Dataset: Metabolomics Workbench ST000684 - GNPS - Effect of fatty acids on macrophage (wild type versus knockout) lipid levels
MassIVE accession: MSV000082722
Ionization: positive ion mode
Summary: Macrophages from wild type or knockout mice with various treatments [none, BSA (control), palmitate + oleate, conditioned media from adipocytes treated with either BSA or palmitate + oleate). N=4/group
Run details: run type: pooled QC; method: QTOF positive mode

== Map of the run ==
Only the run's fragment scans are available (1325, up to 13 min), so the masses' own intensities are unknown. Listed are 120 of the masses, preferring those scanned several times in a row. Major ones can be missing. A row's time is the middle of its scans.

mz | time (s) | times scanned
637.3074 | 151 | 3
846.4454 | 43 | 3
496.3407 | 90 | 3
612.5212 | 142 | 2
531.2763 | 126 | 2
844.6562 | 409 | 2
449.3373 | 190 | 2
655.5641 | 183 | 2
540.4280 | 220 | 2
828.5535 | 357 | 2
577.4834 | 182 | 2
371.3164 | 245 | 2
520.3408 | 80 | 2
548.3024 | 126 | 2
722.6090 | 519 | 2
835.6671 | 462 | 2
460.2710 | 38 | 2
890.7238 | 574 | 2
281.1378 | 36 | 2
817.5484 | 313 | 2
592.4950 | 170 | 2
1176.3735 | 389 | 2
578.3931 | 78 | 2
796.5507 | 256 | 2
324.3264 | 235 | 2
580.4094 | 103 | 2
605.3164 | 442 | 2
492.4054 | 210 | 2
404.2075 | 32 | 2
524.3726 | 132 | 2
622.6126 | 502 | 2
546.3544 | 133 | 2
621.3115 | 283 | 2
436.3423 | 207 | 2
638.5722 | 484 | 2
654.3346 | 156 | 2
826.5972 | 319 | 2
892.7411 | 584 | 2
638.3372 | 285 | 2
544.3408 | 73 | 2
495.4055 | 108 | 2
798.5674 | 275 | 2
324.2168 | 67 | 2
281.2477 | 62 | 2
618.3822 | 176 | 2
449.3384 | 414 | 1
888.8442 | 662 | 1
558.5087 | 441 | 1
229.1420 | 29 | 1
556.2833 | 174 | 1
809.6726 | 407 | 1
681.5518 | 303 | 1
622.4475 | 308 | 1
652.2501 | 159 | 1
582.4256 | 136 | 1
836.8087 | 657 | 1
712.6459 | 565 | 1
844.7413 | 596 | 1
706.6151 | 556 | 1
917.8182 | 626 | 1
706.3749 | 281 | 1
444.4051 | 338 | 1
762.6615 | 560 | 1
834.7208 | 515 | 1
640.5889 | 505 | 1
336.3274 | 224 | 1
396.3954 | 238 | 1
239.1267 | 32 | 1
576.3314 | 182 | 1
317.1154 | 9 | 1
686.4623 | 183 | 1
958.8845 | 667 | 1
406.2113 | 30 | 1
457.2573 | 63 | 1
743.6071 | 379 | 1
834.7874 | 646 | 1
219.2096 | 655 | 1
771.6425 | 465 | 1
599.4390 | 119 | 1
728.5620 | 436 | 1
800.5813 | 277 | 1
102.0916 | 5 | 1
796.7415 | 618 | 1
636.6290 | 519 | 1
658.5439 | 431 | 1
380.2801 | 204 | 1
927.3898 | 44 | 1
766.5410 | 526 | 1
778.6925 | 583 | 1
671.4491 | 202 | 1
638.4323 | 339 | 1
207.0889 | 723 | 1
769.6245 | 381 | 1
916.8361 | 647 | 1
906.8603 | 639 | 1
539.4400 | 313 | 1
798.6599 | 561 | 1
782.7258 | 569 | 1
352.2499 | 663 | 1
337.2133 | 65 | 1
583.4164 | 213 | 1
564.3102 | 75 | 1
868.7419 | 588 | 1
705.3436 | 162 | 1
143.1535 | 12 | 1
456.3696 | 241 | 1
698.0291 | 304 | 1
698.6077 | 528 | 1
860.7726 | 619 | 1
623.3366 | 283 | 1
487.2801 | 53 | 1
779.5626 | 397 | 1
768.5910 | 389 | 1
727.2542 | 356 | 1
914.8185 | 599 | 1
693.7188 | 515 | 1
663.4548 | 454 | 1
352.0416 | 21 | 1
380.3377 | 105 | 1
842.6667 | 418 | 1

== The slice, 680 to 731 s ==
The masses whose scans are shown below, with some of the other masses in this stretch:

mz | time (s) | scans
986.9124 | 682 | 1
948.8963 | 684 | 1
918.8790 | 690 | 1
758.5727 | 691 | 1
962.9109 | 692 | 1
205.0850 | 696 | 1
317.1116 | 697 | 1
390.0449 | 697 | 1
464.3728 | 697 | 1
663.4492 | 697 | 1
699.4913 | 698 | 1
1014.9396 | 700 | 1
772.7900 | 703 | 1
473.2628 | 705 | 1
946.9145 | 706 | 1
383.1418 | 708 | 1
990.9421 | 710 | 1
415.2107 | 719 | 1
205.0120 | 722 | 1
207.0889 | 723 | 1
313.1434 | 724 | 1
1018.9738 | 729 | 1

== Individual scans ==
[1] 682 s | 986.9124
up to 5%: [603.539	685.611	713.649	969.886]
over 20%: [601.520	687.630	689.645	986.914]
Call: Lipid: TG 60:3 (C63H116O6, [M+NH4]+).
Assigned peaks: 601.520 C39H69O4+; 687.630 C45H83O4+; 689.645 C45H85O4+; 969.886 C63H117O6+ loss of NH3; 986.914 C63H120NO6+ precursor

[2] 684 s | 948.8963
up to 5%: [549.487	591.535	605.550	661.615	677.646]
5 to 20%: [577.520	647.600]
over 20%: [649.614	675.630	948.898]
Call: Level 3: TG 57:1 | C60H114O6 | [M+NH4]+. Sum composition; the individual chains are not resolved.
Assigned peaks: 549.487 C35H65O4+; 577.520 C37H69O4+; 591.535 C38H71O4+; 605.550 C39H73O4+; 647.600 C42H79O4+; 649.614 C42H81O4+; 661.615 C43H81O4+; 675.630 C44H83O4+; 677.646 C44H85O4+; 948.898 C60H118NO6+ precursor

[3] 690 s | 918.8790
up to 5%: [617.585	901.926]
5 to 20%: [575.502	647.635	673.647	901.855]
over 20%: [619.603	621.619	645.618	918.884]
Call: Tentative composition C59H116NO5+.
Assigned peaks: 617.585 C41H77O3+; 619.603 C41H79O3+; 621.619 C41H81O3+; 645.618 C43H81O3+; 647.635 C43H83O3+; 673.647 C45H85O3+; 901.855 C59H113O5+ loss of NH3; 918.884 C59H116NO5+ precursor

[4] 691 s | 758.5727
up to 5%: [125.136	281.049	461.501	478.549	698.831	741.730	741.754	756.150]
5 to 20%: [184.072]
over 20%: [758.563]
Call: [M+H]+ of PC 34:2, C42H80NO8P (rule-based lipid annotation). Sum composition; the individual chains are not resolved.
Assigned peaks: 184.072 C5H15NO4P+; 758.563 C42H81NO8P+ precursor

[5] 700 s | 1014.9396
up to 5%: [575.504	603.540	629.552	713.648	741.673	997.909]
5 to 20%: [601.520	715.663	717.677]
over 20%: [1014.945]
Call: Lipid: TG 62:3 (C65H120O6, [M+NH4]+). Only the total of carbons and double bonds is known.
Assigned peaks: 575.504 C37H67O4+; 601.520 C39H69O4+; 629.552 C41H73O4+; 715.663 C47H87O4+; 717.677 C47H89O4+; 741.673 C49H89O4+; 997.909 C65H121O6+ loss of NH3; 1014.945 C65H124NO6+ precursor

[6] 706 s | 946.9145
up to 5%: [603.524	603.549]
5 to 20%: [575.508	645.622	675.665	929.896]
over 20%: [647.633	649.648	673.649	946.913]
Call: Tentative composition C61H120NO5+.
Assigned peaks: 647.633 C43H83O3+; 649.648 C43H85O3+; 673.649 C45H85O3+; 675.665 C45H87O3+; 946.913 C61H120NO5+ precursor

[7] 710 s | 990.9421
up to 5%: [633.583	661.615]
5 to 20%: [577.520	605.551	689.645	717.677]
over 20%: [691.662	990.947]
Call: [M+NH4]+ of TG 60:1, C63H120O6 (rule-based lipid annotation).
Assigned peaks: 577.520 C37H69O4+; 605.551 C39H73O4+; 633.583 C41H77O4+; 661.615 C43H81O4+; 689.645 C45H85O4+; 691.662 C45H87O4+; 717.677 C47H89O4+; 990.947 C63H124NO6+ precursor

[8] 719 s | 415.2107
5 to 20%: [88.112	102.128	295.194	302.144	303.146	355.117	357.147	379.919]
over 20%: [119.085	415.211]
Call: Low-mass fragments fit 119.085 C9H11+, 102.128 C6H16N+, 88.112 C5H14N+. No confident formula. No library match.

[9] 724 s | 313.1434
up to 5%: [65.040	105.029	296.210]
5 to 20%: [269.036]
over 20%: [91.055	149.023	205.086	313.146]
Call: Tentative formulas, best first: C19H21O4+, score 0.95. The first would be C19H20O4 as [M+H]+. If C19H21O4+: fragment formulas: 205.086 C12H13O3+, 149.023 C8H5O3+, 91.055 C7H7+. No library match.

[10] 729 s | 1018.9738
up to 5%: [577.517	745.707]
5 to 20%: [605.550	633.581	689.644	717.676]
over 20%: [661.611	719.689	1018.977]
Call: [M+NH4]+ of TG 62:1, C65H124O6 (rule-based lipid annotation).
Assigned peaks: 577.517 C37H69O4+; 605.550 C39H73O4+; 633.581 C41H77O4+; 661.611 C43H81O4+; 689.644 C45H85O4+; 717.676 C47H89O4+; 719.689 C47H91O4+; 745.707 C49H93O4+; 1018.977 C65H128NO6+ precursor

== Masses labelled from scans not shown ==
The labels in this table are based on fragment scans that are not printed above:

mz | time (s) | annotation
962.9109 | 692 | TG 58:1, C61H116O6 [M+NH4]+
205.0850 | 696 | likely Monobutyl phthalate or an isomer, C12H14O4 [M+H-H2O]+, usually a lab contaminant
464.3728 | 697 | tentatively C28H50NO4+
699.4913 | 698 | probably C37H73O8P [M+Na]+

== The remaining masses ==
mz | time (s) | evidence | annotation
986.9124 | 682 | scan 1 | TG 60:3, C63H116O6 [M+NH4]+
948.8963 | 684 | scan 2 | TG 57:1, C60H114O6 [M+NH4]+
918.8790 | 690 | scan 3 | tentatively C59H116NO5+
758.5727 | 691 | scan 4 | PC 34:2, C42H80NO8P [M+H]+
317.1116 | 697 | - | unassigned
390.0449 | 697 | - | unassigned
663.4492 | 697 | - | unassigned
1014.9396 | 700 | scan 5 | TG 62:3, C65H120O6 [M+NH4]+
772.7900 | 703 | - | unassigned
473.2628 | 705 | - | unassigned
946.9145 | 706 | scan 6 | tentatively C61H120NO5+
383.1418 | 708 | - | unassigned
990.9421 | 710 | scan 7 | TG 60:1, C63H120O6 [M+NH4]+
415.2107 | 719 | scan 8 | unassigned
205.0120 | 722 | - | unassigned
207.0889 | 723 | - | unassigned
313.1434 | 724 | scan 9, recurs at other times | unassigned (perhaps background, or a peak's tail)
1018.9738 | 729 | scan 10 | TG 62:1, C65H124O6 [M+NH4]+